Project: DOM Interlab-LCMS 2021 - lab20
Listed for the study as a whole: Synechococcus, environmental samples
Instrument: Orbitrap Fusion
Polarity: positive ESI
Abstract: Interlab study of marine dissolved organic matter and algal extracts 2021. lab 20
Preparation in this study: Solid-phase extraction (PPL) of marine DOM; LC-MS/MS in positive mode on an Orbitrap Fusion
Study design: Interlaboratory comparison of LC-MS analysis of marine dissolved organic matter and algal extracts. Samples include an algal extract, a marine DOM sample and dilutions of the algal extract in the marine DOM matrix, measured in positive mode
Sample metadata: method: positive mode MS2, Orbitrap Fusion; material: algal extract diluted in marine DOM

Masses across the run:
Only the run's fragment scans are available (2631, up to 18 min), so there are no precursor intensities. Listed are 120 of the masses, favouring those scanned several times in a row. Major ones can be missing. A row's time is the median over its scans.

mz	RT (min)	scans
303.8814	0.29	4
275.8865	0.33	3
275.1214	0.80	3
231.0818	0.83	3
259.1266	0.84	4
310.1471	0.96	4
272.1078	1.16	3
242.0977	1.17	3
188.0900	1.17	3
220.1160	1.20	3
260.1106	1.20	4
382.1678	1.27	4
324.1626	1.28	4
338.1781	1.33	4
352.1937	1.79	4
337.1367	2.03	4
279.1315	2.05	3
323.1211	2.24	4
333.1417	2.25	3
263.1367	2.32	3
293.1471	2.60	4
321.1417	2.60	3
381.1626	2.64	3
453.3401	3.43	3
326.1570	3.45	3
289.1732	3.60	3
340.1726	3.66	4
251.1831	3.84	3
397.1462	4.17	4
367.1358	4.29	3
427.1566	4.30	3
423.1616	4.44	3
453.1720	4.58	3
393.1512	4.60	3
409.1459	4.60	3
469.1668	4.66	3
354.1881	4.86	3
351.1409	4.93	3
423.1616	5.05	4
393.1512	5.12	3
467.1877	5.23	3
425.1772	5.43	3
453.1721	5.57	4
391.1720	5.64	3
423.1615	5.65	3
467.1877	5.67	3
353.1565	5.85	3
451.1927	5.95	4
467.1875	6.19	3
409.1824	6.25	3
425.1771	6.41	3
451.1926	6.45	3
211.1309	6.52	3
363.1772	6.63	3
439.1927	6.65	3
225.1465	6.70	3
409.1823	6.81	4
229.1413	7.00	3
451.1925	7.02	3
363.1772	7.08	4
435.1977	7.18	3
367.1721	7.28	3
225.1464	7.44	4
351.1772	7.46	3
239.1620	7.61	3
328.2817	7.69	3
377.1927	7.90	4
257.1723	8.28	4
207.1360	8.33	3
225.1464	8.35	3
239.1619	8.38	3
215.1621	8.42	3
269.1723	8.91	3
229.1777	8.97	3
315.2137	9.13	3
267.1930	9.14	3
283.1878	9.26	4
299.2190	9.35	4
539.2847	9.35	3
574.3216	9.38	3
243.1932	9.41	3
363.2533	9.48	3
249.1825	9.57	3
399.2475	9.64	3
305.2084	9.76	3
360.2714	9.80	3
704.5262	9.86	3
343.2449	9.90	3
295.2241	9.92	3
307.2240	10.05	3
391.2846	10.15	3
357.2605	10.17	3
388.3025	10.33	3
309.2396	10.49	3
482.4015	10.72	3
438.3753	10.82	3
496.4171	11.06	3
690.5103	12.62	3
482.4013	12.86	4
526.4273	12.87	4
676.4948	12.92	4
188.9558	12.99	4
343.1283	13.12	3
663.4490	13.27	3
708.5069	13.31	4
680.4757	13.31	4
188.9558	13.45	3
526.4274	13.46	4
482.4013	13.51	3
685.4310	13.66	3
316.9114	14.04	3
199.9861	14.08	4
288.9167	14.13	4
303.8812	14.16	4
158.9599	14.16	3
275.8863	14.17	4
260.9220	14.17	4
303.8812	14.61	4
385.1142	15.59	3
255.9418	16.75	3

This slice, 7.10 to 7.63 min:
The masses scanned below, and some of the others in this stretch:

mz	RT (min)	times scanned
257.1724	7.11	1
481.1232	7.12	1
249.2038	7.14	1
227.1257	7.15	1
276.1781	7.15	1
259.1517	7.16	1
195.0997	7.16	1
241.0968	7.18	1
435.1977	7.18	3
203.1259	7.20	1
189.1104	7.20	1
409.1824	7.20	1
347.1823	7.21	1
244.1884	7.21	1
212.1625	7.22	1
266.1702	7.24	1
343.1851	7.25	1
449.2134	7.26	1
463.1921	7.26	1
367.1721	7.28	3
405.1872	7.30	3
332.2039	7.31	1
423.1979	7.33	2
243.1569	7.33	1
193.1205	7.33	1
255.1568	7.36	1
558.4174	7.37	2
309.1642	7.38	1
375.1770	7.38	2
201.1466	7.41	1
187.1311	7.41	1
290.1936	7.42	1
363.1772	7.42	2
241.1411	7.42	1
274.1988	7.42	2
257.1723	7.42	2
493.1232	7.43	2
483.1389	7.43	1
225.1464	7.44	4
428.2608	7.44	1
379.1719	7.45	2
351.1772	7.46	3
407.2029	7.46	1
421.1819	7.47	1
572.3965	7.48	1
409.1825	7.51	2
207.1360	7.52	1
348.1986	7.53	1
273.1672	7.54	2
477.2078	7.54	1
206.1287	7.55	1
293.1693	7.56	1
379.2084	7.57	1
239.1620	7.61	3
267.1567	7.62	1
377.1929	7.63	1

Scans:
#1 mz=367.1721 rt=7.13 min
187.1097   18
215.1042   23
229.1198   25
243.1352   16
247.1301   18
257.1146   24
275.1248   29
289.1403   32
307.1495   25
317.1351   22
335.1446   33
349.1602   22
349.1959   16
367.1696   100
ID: C19H27O7+; most likely C19H26O7 as [M+H]+. No structure assigned. Estimated probability 0.96.
Annotated peaks: 187.1097: C13H15O+ (C6H12O6 lost); 215.1042: C14H15O2+ (C5H12O5 lost); 229.1198: C15H17O2+ (C4H10O5 lost); 243.1352: C16H19O2+ (C3H8O5 lost); 247.1301: C15H19O3+ (C4H8O4 lost); 257.1146: C16H17O3+; 275.1248: C16H19O4+ (C3H8O3 lost); 289.1403: C17H21O4+ (C2H6O3 lost); 317.1351: C18H21O5+; 335.1446: C18H23O6+ (CH4O lost); 349.1602: C19H25O6+ (H2O lost); 367.1696: C19H27O7+ precursor

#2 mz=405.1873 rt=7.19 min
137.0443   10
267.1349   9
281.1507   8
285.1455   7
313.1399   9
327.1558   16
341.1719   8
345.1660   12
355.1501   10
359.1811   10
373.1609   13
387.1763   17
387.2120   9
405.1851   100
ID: The ion is C22H29O7+. Estimated probability 0.99.
Annotated peaks: 267.1349: C18H19O2+ (C4H10O5 lost); 281.1507: C19H21O2+ (C3H8O5 lost); 285.1455: C18H21O3+ (C4H8O4 lost); 313.1399: C19H21O4+ (C3H8O3 lost); 327.1558: C20H23O4+ (C2H6O3 lost); 341.1719: C21H25O4+ (CH2O2 + H2O lost); 345.1660: C20H25O5+ (C2H4O2 lost); 355.1501: C21H23O5+; 359.1811: C21H27O5+ (CH2O2 lost); 373.1609: C21H25O6+ (CH4O lost); 387.1763: C22H27O6+ (H2O lost); 405.1851: C22H29O7+ precursor

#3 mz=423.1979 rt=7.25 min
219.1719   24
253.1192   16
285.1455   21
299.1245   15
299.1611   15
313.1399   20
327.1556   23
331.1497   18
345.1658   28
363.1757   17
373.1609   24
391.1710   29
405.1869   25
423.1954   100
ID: C22H31O8+; most likely C22H30O8 as [M+H]+. No structure assigned. Estimated probability 0.92.
Annotated peaks: 219.1719: C15H23O+; 285.1455: C18H21O3+ (C4H10O5 lost); 299.1611: C19H23O3+ (C3H8O5 lost); 313.1399: C19H21O4+; 327.1556: C20H23O4+; 331.1497: C19H23O5+ (C3H8O3 lost); 345.1658: C20H25O5+ (C2H6O3 lost); 363.1757: C20H27O6+ (C2H4O2 lost); 373.1609: C21H25O6+; 391.1710: C21H27O7+ (CH4O lost); 405.1869: C22H29O7+ (H2O lost); 423.1954: C22H31O8+ precursor

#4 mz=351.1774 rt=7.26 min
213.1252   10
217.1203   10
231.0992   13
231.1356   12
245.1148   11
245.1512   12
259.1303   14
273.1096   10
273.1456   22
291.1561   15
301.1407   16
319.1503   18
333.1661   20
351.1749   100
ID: C19H27O6+; most likely C19H26O6 as [M+H]+. No structure assigned. Estimated probability 0.89.
Annotated peaks: 213.1252: C15H17O+ (C4H10O5 lost); 217.1203: C14H17O2+ (C5H10O4 lost); 231.0992: C14H15O3+ (C5H12O3 lost); 231.1356: C15H19O2+ (C4H8O4 lost); 245.1148: C15H17O3+ (C4H10O3 lost); 245.1512: C16H21O2+ (C3H6O4 lost); 259.1303: C16H19O3+ (C3H8O3 lost); 273.1096: C16H17O4+; 273.1456: C17H21O3+ (C2H6O3 lost); 291.1561: C17H23O4+ (C2H4O2 lost); 301.1407: C18H21O4+; 319.1503: C18H23O5+ (CH4O lost); 333.1661: C19H25O5+ (H2O lost); 351.1749: C19H27O6+ precursor

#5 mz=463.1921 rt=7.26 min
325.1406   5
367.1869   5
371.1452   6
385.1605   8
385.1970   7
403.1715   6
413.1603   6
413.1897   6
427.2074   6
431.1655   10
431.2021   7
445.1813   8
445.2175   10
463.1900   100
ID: C24H31O9+; most likely C24H30O9 as [M+H]+. No structure assigned. Estimated probability 0.84.
Annotated peaks: 325.1406: C20H21O4+ (C4H10O5 lost); 367.1869: C23H27O4+ (CH4O5 lost); 371.1452: C21H23O6+ (C3H8O3 lost); 385.1605: C22H25O6+ (C2H6O3 lost); 385.1970: C23H29O5+ (CH2O4 lost); 403.1715: C22H27O7+ (C2H4O2 lost); 431.1655: C23H27O8+ (CH4O lost); 445.1813: C24H29O8+ (H2O lost); 463.1900: C24H31O9+ precursor

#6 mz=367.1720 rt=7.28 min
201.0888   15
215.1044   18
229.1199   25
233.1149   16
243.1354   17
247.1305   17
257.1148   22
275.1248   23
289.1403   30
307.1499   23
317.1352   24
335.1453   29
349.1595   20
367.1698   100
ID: C19H27O7+; most likely C19H26O7 as [M+H]+. No structure assigned. Estimated probability 0.94.
Annotated peaks: 201.0888: C13H13O2+ (C6H14O5 lost); 215.1044: C14H15O2+ (C5H12O5 lost); 229.1199: C15H17O2+ (C4H10O5 lost); 233.1149: C14H17O3+ (C5H10O4 lost); 243.1354: C16H19O2+ (C3H8O5 lost); 247.1305: C15H19O3+ (C4H8O4 lost); 257.1148: C16H17O3+; 275.1248: C16H19O4+ (C3H8O3 lost); 289.1403: C17H21O4+ (C2H6O3 lost); 307.1499: C17H23O5+ (C2H4O2 lost); 317.1352: C18H21O5+; 335.1453: C18H23O6+ (CH4O lost); 367.1698: C19H27O7+ precursor

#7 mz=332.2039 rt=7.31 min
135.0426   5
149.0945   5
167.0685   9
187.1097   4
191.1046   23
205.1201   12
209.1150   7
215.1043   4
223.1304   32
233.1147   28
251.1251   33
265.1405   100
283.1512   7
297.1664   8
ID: C16H30NO6+; most likely C16H26O6 as [M+NH4]+. No structure assigned. Estimated probability 1.00.
Annotated peaks: 135.0426: C8H7O2+; 149.0945: C10H13O+; 167.0685: C9H11O3+; 205.1201: C13H17O2+; 223.1304: C13H19O3+; 233.1147: C14H17O3+; 251.1251: C14H19O4+; 265.1405: C15H21O4+; 283.1512: C15H23O5+; 297.1664: C16H25O5+ (H2O + NH3 lost)

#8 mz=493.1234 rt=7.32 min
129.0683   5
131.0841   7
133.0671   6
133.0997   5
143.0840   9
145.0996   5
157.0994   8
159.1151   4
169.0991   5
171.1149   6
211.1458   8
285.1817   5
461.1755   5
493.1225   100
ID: Fragments with one fitting formula: 171.1149 C13H15+, 169.0991 C13H13+, 159.1151 C12H15+, 157.0994 C12H13+, 145.0996 C11H13+, 143.0840 C11H11+, 133.0997 C10H13+, 131.0841 C10H11+, 129.0683 C10H9+. Candidate ion formulas, none certain: C30H21O7+, score 0.42; C22H25N2O9S+, score 0.39.

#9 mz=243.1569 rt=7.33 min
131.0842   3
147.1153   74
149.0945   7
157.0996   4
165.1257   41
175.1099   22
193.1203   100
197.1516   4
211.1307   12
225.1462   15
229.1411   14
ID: The ion is C13H23O4+. Estimated probability 1.00.
Annotated peaks: 147.1153: C11H15+; 149.0945: C10H13O+; 165.1257: C11H17O+ (C2H6O3 lost); 175.1099: C12H15O+; 193.1203: C12H17O2+; 197.1516: C12H21O2+ (CH2O2 lost); 211.1307: C12H19O3+ (CH4O lost); 225.1462: C13H21O3+ (H2O lost); 229.1411: C12H21O4+ (CH2 lost)

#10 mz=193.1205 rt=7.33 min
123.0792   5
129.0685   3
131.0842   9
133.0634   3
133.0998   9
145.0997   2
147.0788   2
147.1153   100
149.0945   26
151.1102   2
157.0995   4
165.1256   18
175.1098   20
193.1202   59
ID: The ion is C12H17O2+. Estimated probability 1.00.
Annotated peaks: 123.0792: C8H11O+ (C4H6O lost); 131.0842: C10H11+ (C2H6O2 lost); 133.0998: C10H13+ (C2H4O2 lost); 147.1153: C11H15+ (CH2O2 lost); 149.0945: C10H13O+ (C2H4O lost); 157.0995: C12H13+ (2 H2O lost); 165.1256: C11H17O+ (CO lost); 175.1098: C12H15O+ (H2O lost); 193.1202: C12H17O2+ precursor

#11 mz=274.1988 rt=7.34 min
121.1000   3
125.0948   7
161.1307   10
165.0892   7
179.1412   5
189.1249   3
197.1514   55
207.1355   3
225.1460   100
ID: C14H28NO4+; most likely C14H24O4 as [M+NH4]+. No structure assigned. Estimated probability 0.97.
Annotated peaks: 125.0948: C8H13O+ (C6H15NO3 lost); 161.1307: C12H17+; 179.1412: C12H19O+; 197.1514: C12H21O2+ (C2H7NO2 lost); 225.1460: C13H21O3+

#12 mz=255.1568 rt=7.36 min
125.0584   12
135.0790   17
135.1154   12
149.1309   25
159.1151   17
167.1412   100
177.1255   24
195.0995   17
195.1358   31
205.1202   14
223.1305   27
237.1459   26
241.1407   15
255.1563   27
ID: The ion is C14H23O4+. This scan alone may not settle the call. Estimated probability 0.98.
Annotated peaks: 125.0584: C7H9O2+ (C7H14O2 lost); 135.0790: C9H11O+ (C5H12O3 lost); 135.1154: C10H15+ (C4H8O4 lost); 149.1309: C11H17+ (C3H6O4 lost); 159.1151: C12H15+; 167.1412: C11H19O+ (C3H4O3 lost); 177.1255: C12H17O+ (C2H6O3 lost); 195.0995: C11H15O3+ (C3H8O lost); 195.1358: C12H19O2+ (C2H4O2 lost); 205.1202: C13H17O2+; 223.1305: C13H19O3+ (CH4O lost); 237.1459: C14H21O3+ (H2O lost); 241.1407: C13H21O4+ (CH2 lost); 255.1563: C14H23O4+ precursor

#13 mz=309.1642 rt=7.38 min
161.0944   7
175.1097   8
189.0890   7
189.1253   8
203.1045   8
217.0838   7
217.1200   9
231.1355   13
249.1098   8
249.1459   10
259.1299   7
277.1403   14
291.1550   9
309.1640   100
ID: C15H26NaO5+; most likely C15H26O5 as [M+Na]+. No structure assigned. Another ion of the same compound would help confirm this. Estimated probability 0.78.
Annotated peaks: 161.0944: C11H13O+; 175.1097: C12H15O+; 189.0890: C12H13O2+; 189.1253: C13H17O+; 203.1045: C13H15O2+; 217.1200: C14H17O2+; 231.1355: C15H19O2+; 249.1459: C15H21O3+; 309.1640: C15H26NaO5+ precursor

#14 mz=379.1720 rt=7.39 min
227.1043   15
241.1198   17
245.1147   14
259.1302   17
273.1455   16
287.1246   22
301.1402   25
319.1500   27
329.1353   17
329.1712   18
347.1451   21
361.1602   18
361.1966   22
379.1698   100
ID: C20H27O7+; most likely C20H26O7 as [M+H]+. No structure assigned. Estimated probability 0.87.
Annotated peaks: 227.1043: C15H15O2+ (C5H12O5 lost); 241.1198: C16H17O2+ (C4H10O5 lost); 245.1147: C15H17O3+ (C5H10O4 lost); 259.1302: C16H19O3+ (C4H8O4 lost); 273.1455: C17H21O3+ (C3H6O4 lost); 287.1246: C17H19O4+ (C3H8O3 lost); 301.1402: C18H21O4+ (C2H6O3 lost); 319.1500: C18H23O5+ (C2H4O2 lost); 329.1353: C19H21O5+; 347.1451: C19H23O6+ (CH4O lost); 361.1602: C20H25O6+ (H2O lost); 379.1698: C20H27O7+ precursor

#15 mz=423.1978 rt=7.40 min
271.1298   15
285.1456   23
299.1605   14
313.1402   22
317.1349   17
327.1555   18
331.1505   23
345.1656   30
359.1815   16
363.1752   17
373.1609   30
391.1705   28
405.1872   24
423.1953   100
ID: C22H31O8+; most likely C22H30O8 as [M+H]+. No structure assigned. Estimated probability 0.86.
Annotated peaks: 271.1298: C17H19O3+ (C5H12O5 lost); 285.1456: C18H21O3+ (C4H10O5 lost); 299.1605: C19H23O3+ (C3H8O5 lost); 313.1402: C19H21O4+; 317.1349: C18H21O5+ (C4H10O3 lost); 327.1555: C20H23O4+; 331.1505: C19H23O5+ (C3H8O3 lost); 345.1656: C20H25O5+ (C2H6O3 lost); 359.1815: C21H27O5+ (CH2O2 + H2O lost); 373.1609: C21H25O6+; 391.1705: C21H27O7+ (CH4O lost); 405.1872: C22H29O7+ (H2O lost); 423.1953: C22H31O8+ precursor

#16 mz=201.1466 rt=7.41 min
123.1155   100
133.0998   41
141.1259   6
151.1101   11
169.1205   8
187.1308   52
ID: The ion is C11H21O3+. Estimated probability 1.00.
Annotated peaks: 123.1155: C9H15+ (C2H6O3 lost); 133.0998: C10H13+; 141.1259: C9H17O+ (C2H4O2 lost); 151.1101: C10H15O+; 169.1205: C10H17O2+ (CH4O lost); 187.1308: C10H19O3+ (CH2 lost)

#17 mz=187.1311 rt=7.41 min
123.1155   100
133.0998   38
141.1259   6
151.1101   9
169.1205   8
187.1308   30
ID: The ion is C10H19O3+. Estimated probability 1.00.
Annotated peaks: 123.1155: C9H15+ (CH2O2 + H2O lost); 133.0998: C10H13+ (3 H2O lost); 141.1259: C9H17O+ (CH2O2 lost); 151.1101: C10H15O+ (2 H2O lost); 169.1205: C10H17O2+ (H2O lost); 187.1308: C10H19O3+ precursor

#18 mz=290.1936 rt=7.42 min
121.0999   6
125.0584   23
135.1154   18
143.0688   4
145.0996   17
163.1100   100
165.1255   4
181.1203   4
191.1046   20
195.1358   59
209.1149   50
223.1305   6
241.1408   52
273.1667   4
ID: The ion is C14H28NO5+. Estimated probability 1.00.
Annotated peaks: 121.0999: C9H13+; 125.0584: C7H9O2+; 135.1154: C10H15+; 143.0688: C7H11O3+ (C7H17NO2 lost); 145.0996: C11H13+; 163.1100: C11H15O+; 165.1255: C11H17O+; 191.1046: C12H15O2+; 195.1358: C12H19O2+; 209.1149: C12H17O3+; 223.1305: C13H19O3+; 241.1408: C13H21O4+; 273.1667: C14H25O5+ (NH3 lost)

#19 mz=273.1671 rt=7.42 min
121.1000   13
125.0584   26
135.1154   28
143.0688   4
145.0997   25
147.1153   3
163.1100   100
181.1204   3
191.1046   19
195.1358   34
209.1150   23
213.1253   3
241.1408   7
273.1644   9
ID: C14H25O5+; most likely C14H24O5 as [M+H]+. No structure assigned. Estimated probability 0.93.
Annotated peaks: 121.1000: C9H13+ (C5H12O5 lost); 125.0584: C7H9O2+ (C7H16O3 lost); 135.1154: C10H15+ (C4H10O5 lost); 145.0997: C11H13+; 163.1100: C11H15O+; 191.1046: C12H15O2+; 195.1358: C12H19O2+ (C2H6O3 lost); 209.1150: C12H17O3+; 241.1408: C13H21O4+ (CH4O lost); 273.1644: C14H25O5+ precursor

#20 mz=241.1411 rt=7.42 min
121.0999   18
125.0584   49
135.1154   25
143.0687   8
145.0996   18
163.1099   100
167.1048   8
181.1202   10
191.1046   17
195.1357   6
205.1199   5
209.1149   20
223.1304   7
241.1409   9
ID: The ion is C13H21O4+. Estimated probability 1.00.
Annotated peaks: 121.0999: C9H13+ (C4H8O4 lost); 125.0584: C7H9O2+ (C6H12O2 lost); 135.1154: C10H15+ (C3H6O4 lost); 143.0687: C7H11O3+ (C6H10O lost); 145.0996: C11H13+; 163.1099: C11H15O+ (C2H6O3 lost); 167.1048: C10H15O2+ (C3H6O2 lost); 181.1202: C11H17O2+ (C2H4O2 lost); 191.1046: C12H15O2+; 195.1357: C12H19O2+ (CH2O2 lost); 205.1199: C13H17O2+ (2 H2O lost); 209.1149: C12H17O3+ (CH4O lost); 223.1304: C13H19O3+ (H2O lost); 241.1409: C13H21O4+ precursor

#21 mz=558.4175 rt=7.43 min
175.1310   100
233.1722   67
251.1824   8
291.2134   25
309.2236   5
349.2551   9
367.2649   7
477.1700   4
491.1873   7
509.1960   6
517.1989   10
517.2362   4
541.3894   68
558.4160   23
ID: [M+NH4]+ of C27H56O10; a weak lead is PPG (9), CC(O)COC(C)COC(C)COC(C)COC(C)COC(C)COC(C)COC(C)COC(C)CO or something close to it. Estimated probability 0.54.
Annotated peaks: 175.1310: C9H19O3+; 233.1722: C12H25O4+; 251.1824: C12H27O5+; 291.2134: C15H31O5+; 309.2236: C15H33O6+; 367.2649: C18H39O7+ (C9H21NO3 lost); 541.3894: C27H57O10+ (NH3 lost); 558.4160: C27H60NO10+ precursor
Structure candidates for C27H56O10 [M+NH4]+, most likely first: PPG (9), CC(O)COC(C)COC(C)COC(C)COC(C)COC(C)COC(C)COC(C)COC(C)CO 18%; none of these 82%

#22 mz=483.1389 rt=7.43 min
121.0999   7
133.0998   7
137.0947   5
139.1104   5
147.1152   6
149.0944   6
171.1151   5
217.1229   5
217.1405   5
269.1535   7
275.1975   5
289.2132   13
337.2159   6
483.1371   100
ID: Fragments with one fitting formula: 171.1151 C13H15+, 149.0944 C10H13O+, 147.1152 C11H15+, 139.1104 C9H15O+, 137.0947 C9H13O+, 133.0998 C10H13+, 121.0999 C9H13+.

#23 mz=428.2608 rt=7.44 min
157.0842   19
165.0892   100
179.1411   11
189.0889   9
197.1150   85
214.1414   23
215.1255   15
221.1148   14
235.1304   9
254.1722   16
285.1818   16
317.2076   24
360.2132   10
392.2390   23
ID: C22H38NO7+; most likely C22H37NO7 as [M+H]+. No structure assigned. Estimated probability 0.83.
Annotated peaks: 157.0842: C8H13O3+; 165.0892: C10H13O2+; 179.1411: C12H19O+; 189.0889: C12H13O2+; 197.1150: C11H17O3+; 214.1414: C11H20NO3+; 215.1255: C11H19O4+; 221.1148: C13H17O3+; 235.1304: C14H19O3+ (C8H19NO4 lost); 254.1722: C14H24NO3+ (C8H14O4 lost); 285.1818: C19H25O2+; 317.2076: C20H29O3+; 360.2132: C21H30NO4+; 392.2390: C22H34NO5+ (2 H2O lost)

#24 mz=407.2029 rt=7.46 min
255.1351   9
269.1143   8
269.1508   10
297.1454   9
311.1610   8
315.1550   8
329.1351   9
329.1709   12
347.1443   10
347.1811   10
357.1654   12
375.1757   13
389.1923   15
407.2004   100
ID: C22H31O7+; most likely C22H30O7 as [M+H]+. No structure assigned. Estimated probability 0.82.
Annotated peaks: 255.1351: C17H19O2+ (C5H12O5 lost); 269.1508: C18H21O2+ (C4H10O5 lost); 297.1454: C19H21O3+; 311.1610: C20H23O3+; 315.1550: C19H23O4+ (C3H8O3 lost); 329.1351: C19H21O5+; 329.1709: C20H25O4+ (C2H6O3 lost); 347.1443: C19H23O6+ (C3H8O lost); 347.1811: C20H27O5+ (C2H4O2 lost); 357.1654: C21H25O5+; 375.1757: C21H27O6+ (CH4O lost); 389.1923: C22H29O6+ (H2O lost); 407.2004: C22H31O7+ precursor

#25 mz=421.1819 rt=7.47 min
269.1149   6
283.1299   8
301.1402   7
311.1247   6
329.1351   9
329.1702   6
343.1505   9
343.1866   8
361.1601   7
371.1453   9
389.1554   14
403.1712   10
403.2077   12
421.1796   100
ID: C22H29O8+; most likely C22H28O8 as [M+H]+. No structure assigned. Estimated probability 0.85.
Annotated peaks: 269.1149: C17H17O3+ (C5H12O5 lost); 283.1299: C18H19O3+ (C4H10O5 lost); 301.1402: C18H21O4+ (C4H8O4 lost); 311.1247: C19H19O4+; 329.1351: C19H21O5+ (C3H8O3 lost); 343.1505: C20H23O5+ (C2H6O3 lost); 343.1866: C21H27O4+ (CH2O4 lost); 361.1601: C20H25O6+ (C2H4O2 lost); 371.1453: C21H23O6+; 389.1554: C21H25O7+ (CH4O lost); 403.1712: C22H27O7+ (H2O lost); 421.1796: C22H29O8+ precursor

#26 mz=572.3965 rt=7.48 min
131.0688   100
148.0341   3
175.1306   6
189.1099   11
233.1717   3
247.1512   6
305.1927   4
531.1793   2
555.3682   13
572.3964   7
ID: C27H58NO11+; most likely C27H54O11 as [M+NH4]+. No structure assigned. Estimated probability 0.77.
Annotated peaks: 131.0688: C6H11O3+; 175.1306: C9H19O3+; 189.1099: C9H17O4+; 247.1512: C12H23O5+; 305.1927: C15H29O6+; 555.3682: C27H55O11+ (NH3 lost); 572.3964: C27H58NO11+ precursor
Structure candidates for C27H54O11 [M+NH4]+, most likely first: CC(O)COC(C)COC(C)COC(C)COC(C)COC(C)COC(C)COC(C)COC(C)C(=O)O (in silico) 11%; CC(O)COC(C)COC(C)COC(C)COC(C)COC(C)COC(C)COC(C)COCCC(=O)O 5%; CC(O)COC(C)COC(C)COC(C)C(=O)OC(C)COC(C)COC(C)COC(C)COC(C)CO 3%; none of these 81%

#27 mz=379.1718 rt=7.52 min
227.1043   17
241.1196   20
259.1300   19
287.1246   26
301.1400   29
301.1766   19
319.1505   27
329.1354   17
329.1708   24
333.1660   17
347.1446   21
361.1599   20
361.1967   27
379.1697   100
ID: C20H27O7+; most likely C20H26O7 as [M+H]+. No structure assigned. Estimated probability 0.87.
Annotated peaks: 227.1043: C15H15O2+ (C5H12O5 lost); 241.1196: C16H17O2+ (C4H10O5 lost); 259.1300: C16H19O3+ (C4H8O4 lost); 287.1246: C17H19O4+ (C3H8O3 lost); 301.1400: C18H21O4+ (C2H6O3 lost); 301.1766: C19H25O3+ (CH2O4 lost); 319.1505: C18H23O5+ (C2H4O2 lost); 329.1354: C19H21O5+; 333.1660: C19H25O5+ (CH2O2 lost); 347.1446: C19H23O6+ (CH4O lost); 361.1599: C20H25O6+ (H2O lost); 379.1697: C20H27O7+ precursor

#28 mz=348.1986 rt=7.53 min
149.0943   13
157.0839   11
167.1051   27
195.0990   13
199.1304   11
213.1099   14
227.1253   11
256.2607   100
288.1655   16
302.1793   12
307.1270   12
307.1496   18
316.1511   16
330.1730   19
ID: Fragments with one fitting formula: 167.1051 C10H15O2+, 157.0839 C8H13O3+, 149.0943 C10H13O+.

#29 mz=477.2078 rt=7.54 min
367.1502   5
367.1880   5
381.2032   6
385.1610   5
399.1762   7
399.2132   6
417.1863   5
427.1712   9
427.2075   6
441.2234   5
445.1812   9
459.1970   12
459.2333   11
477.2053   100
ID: C25H33O9+; most likely C25H32O9 as [M+H]+. No structure assigned. Estimated probability 0.82.
Annotated peaks: 367.1502: C22H23O5+; 385.1610: C22H25O6+ (C3H8O3 lost); 399.1762: C23H27O6+ (C2H6O3 lost); 399.2132: C24H31O5+ (CH2O4 lost); 417.1863: C23H29O7+ (C2H4O2 lost); 427.1712: C24H27O7+; 445.1812: C24H29O8+ (CH4O lost); 459.1970: C25H31O8+ (H2O lost); 477.2053: C25H33O9+ precursor

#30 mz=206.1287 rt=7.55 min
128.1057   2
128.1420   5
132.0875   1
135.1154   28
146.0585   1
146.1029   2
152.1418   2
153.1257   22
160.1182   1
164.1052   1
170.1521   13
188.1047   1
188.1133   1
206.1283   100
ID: Mass differences fit HCl to 170.1521. Fragments with one fitting formula: 170.1521 C10H20NO+, 153.1257 C10H17O+, 135.1154 C10H15+, 128.1420 C8H18N+, 128.1057 C7H14NO+.

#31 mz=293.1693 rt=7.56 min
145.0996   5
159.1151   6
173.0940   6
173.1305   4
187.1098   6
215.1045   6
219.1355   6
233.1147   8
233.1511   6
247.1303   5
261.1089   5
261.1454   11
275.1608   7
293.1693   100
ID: No confident match or formula.

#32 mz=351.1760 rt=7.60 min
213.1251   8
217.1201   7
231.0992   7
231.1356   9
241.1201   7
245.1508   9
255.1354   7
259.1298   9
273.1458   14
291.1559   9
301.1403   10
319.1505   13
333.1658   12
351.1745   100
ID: C19H27O6+; most likely C19H26O6 as [M+H]+. No structure assigned. Estimated probability 0.88.
Annotated peaks: 213.1251: C15H17O+ (C4H10O5 lost); 217.1201: C14H17O2+ (C5H10O4 lost); 231.0992: C14H15O3+ (C5H12O3 lost); 231.1356: C15H19O2+ (C4H8O4 lost); 241.1201: C16H17O2+; 245.1508: C16H21O2+ (C3H6O4 lost); 255.1354: C17H19O2+; 259.1298: C16H19O3+ (C3H8O3 lost); 273.1458: C17H21O3+ (C2H6O3 lost); 291.1559: C17H23O4+ (C2H4O2 lost); 301.1403: C18H21O4+; 319.1505: C18H23O5+ (CH4O lost); 333.1658: C19H25O5+ (H2O lost); 351.1745: C19H27O6+ precursor

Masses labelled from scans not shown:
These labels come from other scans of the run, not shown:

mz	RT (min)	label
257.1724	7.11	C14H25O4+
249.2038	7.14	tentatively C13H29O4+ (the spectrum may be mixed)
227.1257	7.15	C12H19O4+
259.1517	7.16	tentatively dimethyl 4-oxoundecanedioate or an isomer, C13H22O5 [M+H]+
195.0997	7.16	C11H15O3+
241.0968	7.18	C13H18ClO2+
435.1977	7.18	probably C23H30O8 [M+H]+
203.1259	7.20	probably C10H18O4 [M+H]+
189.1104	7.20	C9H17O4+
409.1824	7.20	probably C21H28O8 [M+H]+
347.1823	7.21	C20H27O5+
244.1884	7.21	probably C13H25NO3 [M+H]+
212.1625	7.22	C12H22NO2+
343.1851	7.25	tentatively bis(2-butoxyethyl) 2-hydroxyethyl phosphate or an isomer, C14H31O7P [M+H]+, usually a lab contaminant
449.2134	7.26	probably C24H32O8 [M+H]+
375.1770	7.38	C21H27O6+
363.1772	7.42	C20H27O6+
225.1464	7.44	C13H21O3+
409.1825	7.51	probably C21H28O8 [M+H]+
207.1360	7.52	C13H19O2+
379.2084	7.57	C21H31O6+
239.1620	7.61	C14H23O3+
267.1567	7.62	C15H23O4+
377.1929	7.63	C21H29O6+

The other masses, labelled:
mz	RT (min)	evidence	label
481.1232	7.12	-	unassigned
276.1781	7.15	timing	probably [M+NH4]+ of the molecule that gives 259.1517 (tentatively dimethyl 4-oxoundecanedioate or an isomer)
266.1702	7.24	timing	probably [M+Na]+ of the molecule that gives 244.1884 (C13H25NO3)
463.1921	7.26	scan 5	probably C24H30O9 [M+H]+
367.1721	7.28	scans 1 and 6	probably C19H26O7 [M+H]+
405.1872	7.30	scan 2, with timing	probably [M+H-H2O]+ of the molecule that gives 423.1979 (C22H30O8)
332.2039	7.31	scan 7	probably C16H26O6 [M+NH4]+
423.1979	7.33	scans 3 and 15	probably C22H30O8 [M+H]+
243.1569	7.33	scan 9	C13H23O4+
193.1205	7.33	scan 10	C12H17O2+
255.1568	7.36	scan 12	probably C14H23O4+
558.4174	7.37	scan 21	tentatively PPG (9) or an isomer, C27H56O10 [M+NH4]+, usually a lab contaminant
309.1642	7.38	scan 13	probably C15H26O5 [M+Na]+
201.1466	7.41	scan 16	C11H21O3+
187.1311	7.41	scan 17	C10H19O3+
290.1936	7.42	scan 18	C14H28NO5+
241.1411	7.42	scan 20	C13H21O4+
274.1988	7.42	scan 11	probably C14H24O4 [M+NH4]+
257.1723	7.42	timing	probably [M+H]+ of the molecule that gives 274.1988 (C14H24O4)
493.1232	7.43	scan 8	unassigned
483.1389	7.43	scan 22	unassigned
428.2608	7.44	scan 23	probably C22H37NO7 [M+H]+
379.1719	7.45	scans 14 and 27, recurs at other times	probably C20H26O7 [M+H]+ (perhaps background, or a peak's tail)
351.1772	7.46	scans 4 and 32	probably C19H26O6 [M+H]+
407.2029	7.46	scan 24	probably C22H30O7 [M+H]+
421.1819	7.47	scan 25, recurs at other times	probably C22H28O8 [M+H]+ (perhaps background, or a peak's tail)
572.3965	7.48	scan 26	probably C27H54O11 [M+NH4]+
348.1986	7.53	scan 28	unassigned
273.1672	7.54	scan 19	probably C14H24O5 [M+H]+
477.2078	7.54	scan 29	probably C25H32O9 [M+H]+
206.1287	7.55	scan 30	unassigned
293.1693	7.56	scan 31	unassigned

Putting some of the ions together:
- At 7.16 min, 2 masses probably come from one molecule, tentatively dimethyl 4-oxoundecanedioate or an isomer (C13H22O5): 259.1517 [M+H]+ and 276.1781 [M+NH4]+.
- At 7.21 min, 2 masses probably come from one molecule, C13H25NO3: 244.1884 [M+H]+ and 266.1702 [M+Na]+.
- At 7.33 min, 2 masses probably come from one molecule, C22H30O8: 423.1979 [M+H]+ and 405.1872 [M+H-H2O]+.
- At 7.42 min, 2 masses probably come from one molecule, C14H24O4: 274.1988 [M+NH4]+ and 257.1723 [M+H]+.